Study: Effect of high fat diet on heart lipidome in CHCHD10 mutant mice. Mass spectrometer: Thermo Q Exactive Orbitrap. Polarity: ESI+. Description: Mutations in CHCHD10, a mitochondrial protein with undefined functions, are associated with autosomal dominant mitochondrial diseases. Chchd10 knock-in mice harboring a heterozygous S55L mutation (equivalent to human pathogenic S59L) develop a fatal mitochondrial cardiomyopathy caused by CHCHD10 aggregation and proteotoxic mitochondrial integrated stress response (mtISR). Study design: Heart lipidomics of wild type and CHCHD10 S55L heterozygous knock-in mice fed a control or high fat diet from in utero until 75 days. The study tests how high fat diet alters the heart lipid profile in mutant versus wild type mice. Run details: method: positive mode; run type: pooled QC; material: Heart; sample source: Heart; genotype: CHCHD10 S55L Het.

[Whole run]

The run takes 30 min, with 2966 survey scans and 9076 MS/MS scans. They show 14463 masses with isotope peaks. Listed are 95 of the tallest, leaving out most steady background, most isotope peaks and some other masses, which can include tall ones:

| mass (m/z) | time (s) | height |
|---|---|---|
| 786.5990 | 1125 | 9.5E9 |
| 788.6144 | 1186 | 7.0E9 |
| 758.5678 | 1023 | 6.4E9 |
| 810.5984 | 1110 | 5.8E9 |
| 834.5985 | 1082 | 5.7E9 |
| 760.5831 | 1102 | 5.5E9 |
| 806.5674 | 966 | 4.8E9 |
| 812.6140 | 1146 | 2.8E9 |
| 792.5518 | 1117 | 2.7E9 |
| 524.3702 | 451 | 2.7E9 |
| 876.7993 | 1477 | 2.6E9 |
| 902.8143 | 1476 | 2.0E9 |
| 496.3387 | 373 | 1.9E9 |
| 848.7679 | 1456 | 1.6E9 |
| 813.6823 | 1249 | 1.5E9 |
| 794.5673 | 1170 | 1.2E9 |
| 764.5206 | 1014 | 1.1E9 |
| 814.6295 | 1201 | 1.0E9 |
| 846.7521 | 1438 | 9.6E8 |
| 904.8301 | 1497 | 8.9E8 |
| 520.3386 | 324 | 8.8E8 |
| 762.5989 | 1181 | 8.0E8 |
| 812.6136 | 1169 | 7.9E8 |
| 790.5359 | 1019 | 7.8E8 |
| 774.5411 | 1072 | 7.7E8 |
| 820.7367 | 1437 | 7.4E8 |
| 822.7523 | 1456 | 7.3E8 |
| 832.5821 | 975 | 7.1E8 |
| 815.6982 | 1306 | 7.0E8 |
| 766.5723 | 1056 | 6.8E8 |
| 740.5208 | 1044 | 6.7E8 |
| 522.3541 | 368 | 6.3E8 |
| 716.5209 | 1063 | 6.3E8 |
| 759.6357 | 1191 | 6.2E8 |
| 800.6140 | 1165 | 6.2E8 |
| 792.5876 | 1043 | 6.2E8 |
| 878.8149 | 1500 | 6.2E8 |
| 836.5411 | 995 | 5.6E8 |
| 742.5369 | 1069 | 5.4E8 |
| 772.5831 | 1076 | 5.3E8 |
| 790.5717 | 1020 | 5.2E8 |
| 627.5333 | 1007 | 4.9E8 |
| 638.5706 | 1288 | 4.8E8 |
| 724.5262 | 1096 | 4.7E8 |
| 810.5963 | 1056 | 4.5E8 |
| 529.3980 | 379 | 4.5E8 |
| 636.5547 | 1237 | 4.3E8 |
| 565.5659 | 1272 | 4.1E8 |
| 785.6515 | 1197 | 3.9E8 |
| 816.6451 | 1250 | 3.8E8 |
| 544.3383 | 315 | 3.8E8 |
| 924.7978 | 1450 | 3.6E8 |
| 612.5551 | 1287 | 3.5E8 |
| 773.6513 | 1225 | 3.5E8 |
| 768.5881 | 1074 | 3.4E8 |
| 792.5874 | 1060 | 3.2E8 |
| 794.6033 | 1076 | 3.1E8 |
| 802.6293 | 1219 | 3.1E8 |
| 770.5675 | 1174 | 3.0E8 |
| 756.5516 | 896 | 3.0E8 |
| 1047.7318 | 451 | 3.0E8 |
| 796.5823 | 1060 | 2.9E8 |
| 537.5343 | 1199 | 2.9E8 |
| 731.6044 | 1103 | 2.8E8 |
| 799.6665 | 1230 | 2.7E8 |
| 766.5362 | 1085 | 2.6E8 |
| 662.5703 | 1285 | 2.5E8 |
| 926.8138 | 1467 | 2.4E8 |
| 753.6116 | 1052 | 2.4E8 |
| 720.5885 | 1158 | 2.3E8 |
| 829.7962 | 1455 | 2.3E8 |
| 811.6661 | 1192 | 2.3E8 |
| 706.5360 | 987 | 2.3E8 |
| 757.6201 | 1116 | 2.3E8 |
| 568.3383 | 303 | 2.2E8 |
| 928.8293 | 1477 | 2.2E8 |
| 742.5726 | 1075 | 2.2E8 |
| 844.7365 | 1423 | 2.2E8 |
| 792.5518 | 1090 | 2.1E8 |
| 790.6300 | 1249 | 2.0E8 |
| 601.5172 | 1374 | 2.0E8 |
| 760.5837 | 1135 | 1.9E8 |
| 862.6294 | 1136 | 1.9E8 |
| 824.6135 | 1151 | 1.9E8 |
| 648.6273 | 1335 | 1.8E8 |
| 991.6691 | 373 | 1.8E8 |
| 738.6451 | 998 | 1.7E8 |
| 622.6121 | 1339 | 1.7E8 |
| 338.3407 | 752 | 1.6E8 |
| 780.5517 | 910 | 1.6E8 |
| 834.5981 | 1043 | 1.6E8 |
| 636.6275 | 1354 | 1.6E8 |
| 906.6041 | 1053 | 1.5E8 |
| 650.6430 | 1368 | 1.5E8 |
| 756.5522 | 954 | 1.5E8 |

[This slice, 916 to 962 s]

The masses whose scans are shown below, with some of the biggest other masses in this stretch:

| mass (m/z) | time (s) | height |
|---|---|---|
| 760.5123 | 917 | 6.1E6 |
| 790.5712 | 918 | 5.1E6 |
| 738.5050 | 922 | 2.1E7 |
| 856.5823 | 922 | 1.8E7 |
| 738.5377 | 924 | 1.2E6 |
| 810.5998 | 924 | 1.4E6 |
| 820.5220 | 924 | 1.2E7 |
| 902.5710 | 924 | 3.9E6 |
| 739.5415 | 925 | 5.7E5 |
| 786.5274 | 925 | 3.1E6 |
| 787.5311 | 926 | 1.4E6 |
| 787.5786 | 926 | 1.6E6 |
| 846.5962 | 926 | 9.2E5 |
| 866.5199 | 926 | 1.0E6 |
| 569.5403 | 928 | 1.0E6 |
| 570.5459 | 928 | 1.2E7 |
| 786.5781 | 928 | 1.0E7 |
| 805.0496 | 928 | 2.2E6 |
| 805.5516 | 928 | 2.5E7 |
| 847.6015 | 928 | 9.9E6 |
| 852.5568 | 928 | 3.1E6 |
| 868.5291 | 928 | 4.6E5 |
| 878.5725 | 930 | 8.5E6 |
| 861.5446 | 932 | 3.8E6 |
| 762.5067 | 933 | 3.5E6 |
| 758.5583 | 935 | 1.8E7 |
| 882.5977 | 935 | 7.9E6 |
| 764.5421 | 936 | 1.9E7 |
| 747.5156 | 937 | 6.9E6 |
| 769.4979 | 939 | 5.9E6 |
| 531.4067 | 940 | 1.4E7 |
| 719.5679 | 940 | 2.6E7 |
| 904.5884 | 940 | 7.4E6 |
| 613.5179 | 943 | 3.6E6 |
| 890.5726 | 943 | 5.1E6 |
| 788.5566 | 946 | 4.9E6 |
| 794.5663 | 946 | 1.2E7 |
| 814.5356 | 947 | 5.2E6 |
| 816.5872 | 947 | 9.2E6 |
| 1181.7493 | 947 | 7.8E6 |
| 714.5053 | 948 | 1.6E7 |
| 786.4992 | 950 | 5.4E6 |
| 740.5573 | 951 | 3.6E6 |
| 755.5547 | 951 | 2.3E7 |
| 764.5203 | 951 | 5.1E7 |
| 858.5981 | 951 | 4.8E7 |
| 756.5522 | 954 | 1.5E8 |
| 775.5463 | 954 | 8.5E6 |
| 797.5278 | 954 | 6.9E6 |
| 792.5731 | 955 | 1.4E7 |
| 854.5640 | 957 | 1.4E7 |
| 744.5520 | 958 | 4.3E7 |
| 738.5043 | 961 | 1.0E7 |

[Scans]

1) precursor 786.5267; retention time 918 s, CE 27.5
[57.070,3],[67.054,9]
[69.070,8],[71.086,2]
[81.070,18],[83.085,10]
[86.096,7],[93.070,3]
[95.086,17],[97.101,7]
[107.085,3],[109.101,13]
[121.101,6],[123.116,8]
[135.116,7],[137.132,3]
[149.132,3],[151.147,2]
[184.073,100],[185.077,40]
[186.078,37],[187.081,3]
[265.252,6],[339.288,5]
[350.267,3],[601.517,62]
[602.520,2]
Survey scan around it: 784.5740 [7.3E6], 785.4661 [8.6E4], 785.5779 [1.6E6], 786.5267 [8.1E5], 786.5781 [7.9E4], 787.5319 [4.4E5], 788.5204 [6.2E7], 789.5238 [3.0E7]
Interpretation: PS 36:3, C42H76NO10P, [M+H]+; phosphatidylserine by its class-specific fragments.
Assigned peaks: m/z 601.517 C39H69O4+; m/z 339.288 C21H39O3+; m/z 265.252 C18H33O+; m/z 135.116 C10H15+; m/z 123.116 C9H15+; m/z 121.101 C9H13+; m/z 109.101 C8H13+; m/z 97.101 C7H13+; m/z 95.086 C7H11+; m/z 83.085 C6H11+; m/z 81.070 C6H9+; m/z 69.070 C5H9+; m/z 67.054 C5H7+

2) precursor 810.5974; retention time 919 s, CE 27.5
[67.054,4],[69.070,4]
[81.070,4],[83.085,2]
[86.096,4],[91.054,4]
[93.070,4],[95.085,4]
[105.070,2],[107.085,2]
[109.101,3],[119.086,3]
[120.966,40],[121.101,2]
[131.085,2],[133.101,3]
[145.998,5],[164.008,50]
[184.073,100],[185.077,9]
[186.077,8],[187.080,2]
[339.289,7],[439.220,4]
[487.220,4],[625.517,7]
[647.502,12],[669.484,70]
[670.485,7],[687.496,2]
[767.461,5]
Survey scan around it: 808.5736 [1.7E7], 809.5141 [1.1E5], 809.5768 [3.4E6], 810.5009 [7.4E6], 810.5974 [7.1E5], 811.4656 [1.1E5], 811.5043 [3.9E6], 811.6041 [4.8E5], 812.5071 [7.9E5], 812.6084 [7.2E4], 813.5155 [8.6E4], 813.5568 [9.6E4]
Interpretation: Lipid PC 38:4 (C46H84NO8P, [M+H]+); chains and positions are not fixed. This scan alone may not settle the call. The spectrum may be mixed.
Assigned peaks: m/z 669.484 C38H70O7P+; m/z 339.289 C21H39O3+; m/z 95.085 C7H11+; m/z 81.070 C6H9+; m/z 67.054 C5H7+

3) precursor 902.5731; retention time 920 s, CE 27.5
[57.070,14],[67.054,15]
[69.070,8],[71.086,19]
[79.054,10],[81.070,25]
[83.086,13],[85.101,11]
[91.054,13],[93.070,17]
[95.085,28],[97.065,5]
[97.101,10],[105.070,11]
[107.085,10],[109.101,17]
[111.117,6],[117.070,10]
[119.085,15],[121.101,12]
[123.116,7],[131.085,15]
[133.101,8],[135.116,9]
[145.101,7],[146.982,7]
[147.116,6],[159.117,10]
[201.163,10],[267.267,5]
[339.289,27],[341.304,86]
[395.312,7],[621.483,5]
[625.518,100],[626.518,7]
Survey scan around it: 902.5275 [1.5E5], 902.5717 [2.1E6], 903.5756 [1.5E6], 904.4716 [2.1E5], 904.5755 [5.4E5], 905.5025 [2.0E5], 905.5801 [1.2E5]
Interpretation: Likely formula C47H81O13P ([M+NH4]+, ion C47H85NO13P+). Class: Glycerophospholipids. This scan alone may not settle the call.
Assigned peaks: m/z 625.518 C41H69O4+; m/z 621.483 C34H70O7P+; m/z 341.304 C21H41O3+; m/z 339.289 C21H39O3+; m/z 267.267 C18H35O+; m/z 201.163 C15H21+; m/z 159.117 C12H15+; m/z 147.116 C11H15+; m/z 145.101 C11H13+; m/z 135.116 C10H15+; m/z 133.101 C10H13+; m/z 131.085 C10H11+; m/z 123.116 C9H15+; m/z 121.101 C9H13+; m/z 119.085 C9H11+; m/z 117.070 C9H9+; m/z 111.117 C8H15+; m/z 109.101 C8H13+; m/z 107.085 C8H11+; m/z 105.070 C8H9+; m/z 97.101 C7H13+; m/z 97.065 C6H9O+; m/z 95.085 C7H11+; m/z 93.070 C7H9+; m/z 91.054 C7H7+; m/z 85.101 C6H13+; m/z 83.086 C6H11+; m/z 81.070 C6H9+; m/z 79.054 C6H7+; m/z 71.086 C5H11+; m/z 69.070 C5H9+; m/z 67.054 C5H7+; m/z 57.070 C4H9+

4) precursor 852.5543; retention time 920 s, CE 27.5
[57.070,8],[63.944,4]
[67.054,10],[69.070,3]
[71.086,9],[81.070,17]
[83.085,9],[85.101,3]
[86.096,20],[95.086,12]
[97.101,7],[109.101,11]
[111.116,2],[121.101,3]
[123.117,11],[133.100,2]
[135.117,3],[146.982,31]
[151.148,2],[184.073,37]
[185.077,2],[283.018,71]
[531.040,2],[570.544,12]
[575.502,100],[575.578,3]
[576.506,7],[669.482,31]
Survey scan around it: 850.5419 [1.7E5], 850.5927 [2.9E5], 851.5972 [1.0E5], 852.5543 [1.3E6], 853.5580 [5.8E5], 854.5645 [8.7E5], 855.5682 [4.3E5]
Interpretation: Ion formula C43H83NO13P+; adduct and structure open. Class: Glycerophospholipids.
Assigned peaks: m/z 669.482 C38H70O7P+; m/z 575.502 C37H67O4+; m/z 570.544 C35H72NO4+; m/z 123.117 C9H15+; m/z 109.101 C8H13+; m/z 97.101 C7H13+; m/z 95.086 C7H11+; m/z 83.085 C6H11+; m/z 81.070 C6H9+; m/z 71.086 C5H11+; m/z 67.054 C5H7+; m/z 57.070 C4H9+

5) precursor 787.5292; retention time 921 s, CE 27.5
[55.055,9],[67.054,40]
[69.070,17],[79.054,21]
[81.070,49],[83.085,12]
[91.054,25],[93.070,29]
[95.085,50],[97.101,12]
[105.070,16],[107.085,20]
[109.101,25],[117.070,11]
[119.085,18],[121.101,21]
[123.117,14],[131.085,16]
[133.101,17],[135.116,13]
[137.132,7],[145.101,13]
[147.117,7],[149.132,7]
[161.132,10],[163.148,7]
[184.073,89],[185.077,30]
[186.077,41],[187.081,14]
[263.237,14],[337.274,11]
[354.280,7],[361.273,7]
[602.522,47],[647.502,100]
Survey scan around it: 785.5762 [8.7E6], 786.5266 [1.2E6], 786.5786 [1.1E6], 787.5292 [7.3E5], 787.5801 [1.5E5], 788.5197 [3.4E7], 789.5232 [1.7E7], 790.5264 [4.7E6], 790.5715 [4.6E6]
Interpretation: Small ions: 163.148 C12H19+, 161.132 C12H17+, 149.132 C11H17+, 147.117 C11H15+, 145.101 C11H13+, 137.132 C10H17+, 135.116 C10H15+, 133.101 C10H13+, 131.085 C10H11+, 123.117 C9H15+, 121.101 C9H13+, 119.085 C9H11+, 117.070 C9H9+, 109.101 C8H13+, 107.085 C8H11+, 105.070 C8H9+, 97.101 C7H13+, 95.085 C7H11+, 93.070 C7H9+, 91.054 C7H7+, 83.085 C6H11+, 81.070 C6H9+, 79.054 C6H7+, 69.070 C5H9+, 67.054 C5H7+, 55.055 C4H7+.

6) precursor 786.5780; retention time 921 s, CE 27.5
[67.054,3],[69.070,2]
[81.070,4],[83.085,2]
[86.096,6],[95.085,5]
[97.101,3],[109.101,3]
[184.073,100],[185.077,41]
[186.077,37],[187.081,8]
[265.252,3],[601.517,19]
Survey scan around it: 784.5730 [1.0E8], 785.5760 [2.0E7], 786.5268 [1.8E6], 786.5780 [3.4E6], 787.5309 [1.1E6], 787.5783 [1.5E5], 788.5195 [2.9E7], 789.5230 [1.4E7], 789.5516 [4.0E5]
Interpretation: Small ions: 95.085 C7H11+, 86.096 C5H12N+.

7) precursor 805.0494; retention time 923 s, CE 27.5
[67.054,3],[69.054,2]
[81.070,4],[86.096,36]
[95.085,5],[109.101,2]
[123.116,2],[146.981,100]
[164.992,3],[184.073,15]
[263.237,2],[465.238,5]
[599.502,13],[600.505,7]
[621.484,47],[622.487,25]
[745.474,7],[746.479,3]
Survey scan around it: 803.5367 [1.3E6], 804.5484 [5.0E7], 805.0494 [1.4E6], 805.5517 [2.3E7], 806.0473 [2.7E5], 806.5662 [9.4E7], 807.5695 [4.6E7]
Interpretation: Small ions: 95.085 C7H11+, 86.096 C5H12N+. The spectrum may be mixed.

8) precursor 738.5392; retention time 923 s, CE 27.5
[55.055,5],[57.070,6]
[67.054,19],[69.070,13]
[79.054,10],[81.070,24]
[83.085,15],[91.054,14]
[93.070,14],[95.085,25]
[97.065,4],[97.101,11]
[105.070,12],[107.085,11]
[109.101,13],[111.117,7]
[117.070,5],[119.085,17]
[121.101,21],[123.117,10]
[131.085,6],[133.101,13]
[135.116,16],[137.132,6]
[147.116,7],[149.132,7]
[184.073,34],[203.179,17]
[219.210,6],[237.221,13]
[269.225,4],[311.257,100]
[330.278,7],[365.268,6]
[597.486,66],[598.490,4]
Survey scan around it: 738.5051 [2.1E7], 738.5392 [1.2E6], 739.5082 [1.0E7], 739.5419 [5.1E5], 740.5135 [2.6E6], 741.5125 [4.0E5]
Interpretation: Small ions: 149.132 C11H17+, 147.116 C11H15+, 137.132 C10H17+, 135.116 C10H15+, 133.101 C10H13+, 131.085 C10H11+, 123.117 C9H15+, 121.101 C9H13+, 119.085 C9H11+, 117.070 C9H9+, 111.117 C8H15+, 109.101 C8H13+, 107.085 C8H11+, 105.070 C8H9+, 97.101 C7H13+, 95.085 C7H11+, 93.070 C7H9+, 91.054 C7H7+, 83.085 C6H11+, 81.070 C6H9+, 79.054 C6H7+, 69.070 C5H9+, 67.054 C5H7+, 57.070 C4H9+, 55.055 C4H7+. Ranked ion formulas (unconfirmed): C42H77NO7P+ 0.43; C44H72N3O6+ 0.08. The spectrum may be mixed.

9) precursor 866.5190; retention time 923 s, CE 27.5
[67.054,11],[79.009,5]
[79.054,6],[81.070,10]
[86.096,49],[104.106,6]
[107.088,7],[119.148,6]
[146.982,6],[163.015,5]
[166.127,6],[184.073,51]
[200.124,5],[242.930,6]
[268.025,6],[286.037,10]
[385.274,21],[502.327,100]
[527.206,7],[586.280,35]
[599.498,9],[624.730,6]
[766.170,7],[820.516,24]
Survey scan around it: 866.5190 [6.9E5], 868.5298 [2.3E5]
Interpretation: Mass differences fit CH2O2 to 820.516. Small ions: 104.106 C5H14NO+, 86.096 C5H12N+, 81.070 C6H9+, 79.054 C6H7+, 67.054 C5H7+.

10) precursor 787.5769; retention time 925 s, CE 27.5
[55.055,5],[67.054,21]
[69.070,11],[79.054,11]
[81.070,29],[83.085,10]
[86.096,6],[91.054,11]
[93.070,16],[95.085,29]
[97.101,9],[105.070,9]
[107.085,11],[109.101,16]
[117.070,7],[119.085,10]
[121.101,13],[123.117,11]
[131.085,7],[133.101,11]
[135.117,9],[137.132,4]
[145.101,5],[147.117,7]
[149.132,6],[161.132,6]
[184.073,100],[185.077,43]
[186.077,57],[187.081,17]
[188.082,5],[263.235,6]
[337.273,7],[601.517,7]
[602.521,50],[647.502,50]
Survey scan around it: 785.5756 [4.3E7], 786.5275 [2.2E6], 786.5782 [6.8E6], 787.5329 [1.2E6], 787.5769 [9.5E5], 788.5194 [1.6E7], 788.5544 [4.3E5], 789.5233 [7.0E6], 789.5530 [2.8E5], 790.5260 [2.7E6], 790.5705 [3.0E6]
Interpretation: Small ions: 161.132 C12H17+, 149.132 C11H17+, 147.117 C11H15+, 135.117 C10H15+, 133.101 C10H13+, 131.085 C10H11+, 123.117 C9H15+, 121.101 C9H13+, 119.085 C9H11+, 117.070 C9H9+, 109.101 C8H13+, 107.085 C8H11+, 105.070 C8H9+, 97.101 C7H13+, 95.085 C7H11+, 93.070 C7H9+, 91.054 C7H7+, 86.096 C5H12N+, 83.085 C6H11+, 81.070 C6H9+, 79.054 C6H7+, 69.070 C5H9+, 67.054 C5H7+. The spectrum may be mixed.

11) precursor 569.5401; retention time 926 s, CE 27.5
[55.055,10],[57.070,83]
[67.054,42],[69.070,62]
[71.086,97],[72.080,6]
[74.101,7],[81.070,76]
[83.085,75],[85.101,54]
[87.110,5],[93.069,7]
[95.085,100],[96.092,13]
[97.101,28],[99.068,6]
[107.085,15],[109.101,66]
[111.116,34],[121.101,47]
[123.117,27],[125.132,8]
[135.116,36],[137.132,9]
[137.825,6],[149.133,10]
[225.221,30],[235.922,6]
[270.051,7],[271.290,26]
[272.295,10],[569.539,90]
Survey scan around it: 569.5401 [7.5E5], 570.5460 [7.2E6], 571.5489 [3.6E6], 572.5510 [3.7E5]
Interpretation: Small ions: 149.133 C11H17+, 137.132 C10H17+, 135.116 C10H15+, 123.117 C9H15+, 121.101 C9H13+, 111.116 C8H15+, 109.101 C8H13+, 107.085 C8H11+, 97.101 C7H13+, 95.085 C7H11+, 93.069 C7H9+, 85.101 C6H13+, 83.085 C6H11+, 81.070 C6H9+, 71.086 C5H11+, 69.070 C5H9+, 67.054 C5H7+, 57.070 C4H9+, 55.055 C4H7+.

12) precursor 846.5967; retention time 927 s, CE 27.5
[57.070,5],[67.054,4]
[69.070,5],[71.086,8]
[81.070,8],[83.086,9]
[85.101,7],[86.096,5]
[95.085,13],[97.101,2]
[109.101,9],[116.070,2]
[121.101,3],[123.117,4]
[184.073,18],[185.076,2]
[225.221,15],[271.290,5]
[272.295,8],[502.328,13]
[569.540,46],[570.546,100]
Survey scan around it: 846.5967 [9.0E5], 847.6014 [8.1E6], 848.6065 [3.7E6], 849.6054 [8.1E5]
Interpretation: Small ions: 109.101 C8H13+, 95.085 C7H11+, 86.096 C5H12N+, 85.101 C6H13+, 83.086 C6H11+, 81.070 C6H9+, 71.086 C5H11+, 69.070 C5H9+, 57.070 C4H9+.

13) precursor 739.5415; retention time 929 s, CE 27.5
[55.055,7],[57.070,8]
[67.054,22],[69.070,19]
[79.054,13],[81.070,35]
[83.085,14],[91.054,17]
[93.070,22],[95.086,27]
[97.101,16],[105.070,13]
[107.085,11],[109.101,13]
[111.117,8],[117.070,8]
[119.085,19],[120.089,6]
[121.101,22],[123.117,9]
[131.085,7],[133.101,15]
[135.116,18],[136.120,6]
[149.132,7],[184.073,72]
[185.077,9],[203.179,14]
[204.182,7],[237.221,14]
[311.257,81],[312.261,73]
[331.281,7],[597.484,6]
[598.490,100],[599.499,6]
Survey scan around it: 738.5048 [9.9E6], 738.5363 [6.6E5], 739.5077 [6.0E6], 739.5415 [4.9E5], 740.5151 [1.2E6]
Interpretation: Small ions: 149.132 C11H17+, 135.116 C10H15+, 133.101 C10H13+, 131.085 C10H11+, 123.117 C9H15+, 121.101 C9H13+, 119.085 C9H11+, 117.070 C9H9+, 111.117 C8H15+, 109.101 C8H13+, 107.085 C8H11+, 105.070 C8H9+, 97.101 C7H13+, 95.086 C7H11+, 93.070 C7H9+, 91.054 C7H7+, 83.085 C6H11+, 81.070 C6H9+, 79.054 C6H7+, 69.070 C5H9+, 67.054 C5H7+, 57.070 C4H9+, 55.055 C4H7+. The spectrum may be mixed.

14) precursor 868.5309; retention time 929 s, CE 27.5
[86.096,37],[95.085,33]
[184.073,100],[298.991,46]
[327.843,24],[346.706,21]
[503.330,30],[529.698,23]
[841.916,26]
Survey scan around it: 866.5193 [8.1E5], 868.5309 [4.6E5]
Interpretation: Best ion formula, uncertain: C46H79NO12P+.
Assigned peaks: m/z 95.085 C7H11+; m/z 86.096 C5H12N+
Chance of each structure for C46H78NO12P [M+H]+: CCCCCC(O)C=CC1C(O)CC(=O)C1CC=CCCCC(=O)OC(COC(=O)CCCCCCCCc1oc(CCC)c(C)c1C)COP(=O)([O-])OCC[N+](C)(C)C: 11%; CCCCCC(O)C=CC1C(O)CC(=O)C1CC=CCCCC(=O)OCC(COP(=O)([O-])OCC[N+](C)(C)C)OC(=O)CCCCCCCCc1oc(CCC)c(C)c1C: 7%; other: 82%

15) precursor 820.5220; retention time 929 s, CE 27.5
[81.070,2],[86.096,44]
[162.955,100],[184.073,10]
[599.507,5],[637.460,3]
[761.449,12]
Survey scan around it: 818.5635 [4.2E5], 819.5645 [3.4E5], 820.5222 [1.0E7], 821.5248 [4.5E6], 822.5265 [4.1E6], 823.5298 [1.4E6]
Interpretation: Probably PC 36:4, C44H80NO8P, as [M+K]+. This ion alone may not settle the call.
Assigned peaks: m/z 761.449 C41H71KO8P+; m/z 162.955 C2H5KO4P+; m/z 86.096 C5H12N+

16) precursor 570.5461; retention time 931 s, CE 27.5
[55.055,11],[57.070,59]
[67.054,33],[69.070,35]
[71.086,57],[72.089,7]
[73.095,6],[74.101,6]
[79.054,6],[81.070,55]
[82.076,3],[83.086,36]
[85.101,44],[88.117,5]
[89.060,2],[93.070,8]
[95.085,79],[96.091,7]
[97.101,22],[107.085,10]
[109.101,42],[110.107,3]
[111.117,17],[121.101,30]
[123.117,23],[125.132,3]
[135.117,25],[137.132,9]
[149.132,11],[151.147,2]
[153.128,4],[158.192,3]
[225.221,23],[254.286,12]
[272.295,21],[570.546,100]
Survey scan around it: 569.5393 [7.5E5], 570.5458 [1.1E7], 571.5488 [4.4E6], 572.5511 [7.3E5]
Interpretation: Ranked ion formulas (unconfirmed): C35H72NO4+ 0.57. If C35H72NO4+: fragment formulas: 272.295 C17H38NO+, 225.221 C15H29O+, 153.128 C10H17O+, 149.132 C11H17+, 137.132 C10H17+, 135.117 C10H15+, 125.132 C9H17+, 123.117 C9H15+, 121.101 C9H13+, 111.117 C8H15+, 109.101 C8H13+, 107.085 C8H11+, 97.101 C7H13+, 95.085 C7H11+, 93.070 C7H9+, 85.101 C6H13+, 83.086 C6H11+, 81.070 C6H9+, 79.054 C6H7+, 71.086 C5H11+, 69.070 C5H9+, 67.054 C5H7+, 57.070 C4H9+, 55.055 C4H7+.

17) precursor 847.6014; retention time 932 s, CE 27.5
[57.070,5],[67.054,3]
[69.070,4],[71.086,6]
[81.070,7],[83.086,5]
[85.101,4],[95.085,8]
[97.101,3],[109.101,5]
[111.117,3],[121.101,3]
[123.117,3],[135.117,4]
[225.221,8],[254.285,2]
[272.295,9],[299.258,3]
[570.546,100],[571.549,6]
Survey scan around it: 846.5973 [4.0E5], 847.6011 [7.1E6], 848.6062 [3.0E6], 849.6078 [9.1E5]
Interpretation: Small ions: 109.101 C8H13+, 95.085 C7H11+, 81.070 C6H9+, 71.086 C5H11+.

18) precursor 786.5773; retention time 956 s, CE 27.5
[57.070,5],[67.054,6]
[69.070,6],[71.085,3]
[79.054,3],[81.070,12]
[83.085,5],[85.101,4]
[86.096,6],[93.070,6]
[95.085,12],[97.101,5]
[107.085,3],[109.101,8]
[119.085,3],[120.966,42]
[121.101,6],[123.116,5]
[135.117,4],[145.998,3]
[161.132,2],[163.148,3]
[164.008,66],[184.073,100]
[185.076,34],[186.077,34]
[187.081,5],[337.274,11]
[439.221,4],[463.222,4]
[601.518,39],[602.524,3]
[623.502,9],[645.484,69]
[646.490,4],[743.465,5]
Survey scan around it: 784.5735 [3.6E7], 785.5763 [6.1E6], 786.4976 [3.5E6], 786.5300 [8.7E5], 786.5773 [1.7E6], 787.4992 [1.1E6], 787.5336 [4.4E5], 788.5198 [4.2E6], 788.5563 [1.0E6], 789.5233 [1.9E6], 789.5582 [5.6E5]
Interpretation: Small ions: 123.116 C9H15+, 121.101 C9H13+, 109.101 C8H13+, 95.085 C7H11+, 93.070 C7H9+, 86.096 C5H12N+, 81.070 C6H9+, 69.070 C5H9+, 67.054 C5H7+. The spectrum may be mixed.

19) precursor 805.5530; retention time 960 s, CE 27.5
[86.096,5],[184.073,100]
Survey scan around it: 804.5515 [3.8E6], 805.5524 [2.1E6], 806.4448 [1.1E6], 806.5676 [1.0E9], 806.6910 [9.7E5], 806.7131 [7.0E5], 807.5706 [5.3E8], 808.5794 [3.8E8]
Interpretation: Best ion formula, uncertain: C44H80NNaO8P+. Class: Glycerophospholipids. What was isolated is the M+1 isotope of that ion.

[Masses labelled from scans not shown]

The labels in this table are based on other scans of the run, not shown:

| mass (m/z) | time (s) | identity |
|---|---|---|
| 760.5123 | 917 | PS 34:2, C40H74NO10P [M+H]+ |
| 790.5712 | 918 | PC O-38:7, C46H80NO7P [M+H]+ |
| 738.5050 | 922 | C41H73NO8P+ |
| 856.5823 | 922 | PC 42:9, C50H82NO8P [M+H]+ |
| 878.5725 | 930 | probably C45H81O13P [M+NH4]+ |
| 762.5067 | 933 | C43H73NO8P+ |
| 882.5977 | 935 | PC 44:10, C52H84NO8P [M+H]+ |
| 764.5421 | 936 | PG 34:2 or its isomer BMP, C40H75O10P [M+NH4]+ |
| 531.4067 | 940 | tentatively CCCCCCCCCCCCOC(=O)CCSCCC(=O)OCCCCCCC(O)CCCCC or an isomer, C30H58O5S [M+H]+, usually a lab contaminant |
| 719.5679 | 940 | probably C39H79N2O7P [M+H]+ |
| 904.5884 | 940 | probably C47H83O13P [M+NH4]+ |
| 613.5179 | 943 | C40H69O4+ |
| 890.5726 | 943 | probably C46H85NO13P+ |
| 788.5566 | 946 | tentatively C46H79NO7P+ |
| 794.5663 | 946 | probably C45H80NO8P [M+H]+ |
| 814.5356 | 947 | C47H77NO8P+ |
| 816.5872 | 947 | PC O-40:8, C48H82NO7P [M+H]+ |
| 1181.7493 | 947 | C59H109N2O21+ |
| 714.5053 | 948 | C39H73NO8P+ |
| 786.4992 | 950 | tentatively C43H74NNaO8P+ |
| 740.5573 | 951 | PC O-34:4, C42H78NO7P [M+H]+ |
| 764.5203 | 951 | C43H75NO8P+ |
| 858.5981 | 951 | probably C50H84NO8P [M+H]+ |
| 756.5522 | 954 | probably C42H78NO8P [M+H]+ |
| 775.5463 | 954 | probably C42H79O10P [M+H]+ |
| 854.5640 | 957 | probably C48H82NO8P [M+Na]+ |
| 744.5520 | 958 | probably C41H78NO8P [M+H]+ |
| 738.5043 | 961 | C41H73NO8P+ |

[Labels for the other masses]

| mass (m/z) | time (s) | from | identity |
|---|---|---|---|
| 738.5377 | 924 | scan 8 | no label |
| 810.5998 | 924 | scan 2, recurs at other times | likely PC 38:4, C46H84NO8P [M+H]+ (the spectrum may be mixed) (perhaps background, or a peak's tail) |
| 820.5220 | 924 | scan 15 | likely PC 36:4, C44H80NO8P [M+K]+ |
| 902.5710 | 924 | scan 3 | probably C47H81O13P [M+NH4]+ |
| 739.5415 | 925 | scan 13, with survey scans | probably an isotope peak of 738.5377 |
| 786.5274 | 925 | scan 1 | PS 36:3, C42H76NO10P [M+H]+ |
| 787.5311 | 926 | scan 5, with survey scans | probably an isotope peak of 786.5274 |
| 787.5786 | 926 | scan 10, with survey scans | probably an isotope peak of 782.5673 |
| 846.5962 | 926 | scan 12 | no label |
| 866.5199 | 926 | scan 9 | no label |
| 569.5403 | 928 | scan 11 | no label |
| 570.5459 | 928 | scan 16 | no label |
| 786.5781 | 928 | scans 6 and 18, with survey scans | probably an isotope peak of 782.5673 |
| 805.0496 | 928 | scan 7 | no label |
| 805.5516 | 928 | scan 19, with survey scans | probably an isotope peak of 804.5484 |
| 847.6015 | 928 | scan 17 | no label |
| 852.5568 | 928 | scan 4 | C43H83NO13P+ |
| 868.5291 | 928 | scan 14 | tentatively C46H79NO12P+ |
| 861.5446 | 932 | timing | probably [M+H]+ of the molecule that gives 878.5725 (C45H81O13P) |
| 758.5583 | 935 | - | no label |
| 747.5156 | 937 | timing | probably [M+H]+ of the molecule that gives 764.5421 (PG 34:2 or its isomer BMP) |
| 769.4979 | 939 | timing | probably [M+Na]+ of the molecule that gives 764.5421 (PG 34:2 or its isomer BMP) |
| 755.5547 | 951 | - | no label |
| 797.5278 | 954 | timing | probably [M+Na]+ of the molecule that gives 775.5463 (C42H79O10P) |
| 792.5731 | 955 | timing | probably [M+NH4]+ of the molecule that gives 775.5463 (C42H79O10P) |

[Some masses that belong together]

- At 930 s, 2 masses probably come from one molecule, C45H81O13P: 878.5725 [M+NH4]+ and 861.5446 [M+H]+.
- At 936 s, 3 masses probably come from one molecule, PG 34:2 or its isomer BMP (C40H75O10P): 764.5421 [M+NH4]+, 747.5156 [M+H]+ and 769.4979 [M+Na]+.
- At 954 s, 3 masses probably come from one molecule, C42H79O10P: 775.5463 [M+H]+, 797.5278 [M+Na]+ and 792.5731 [M+NH4]+.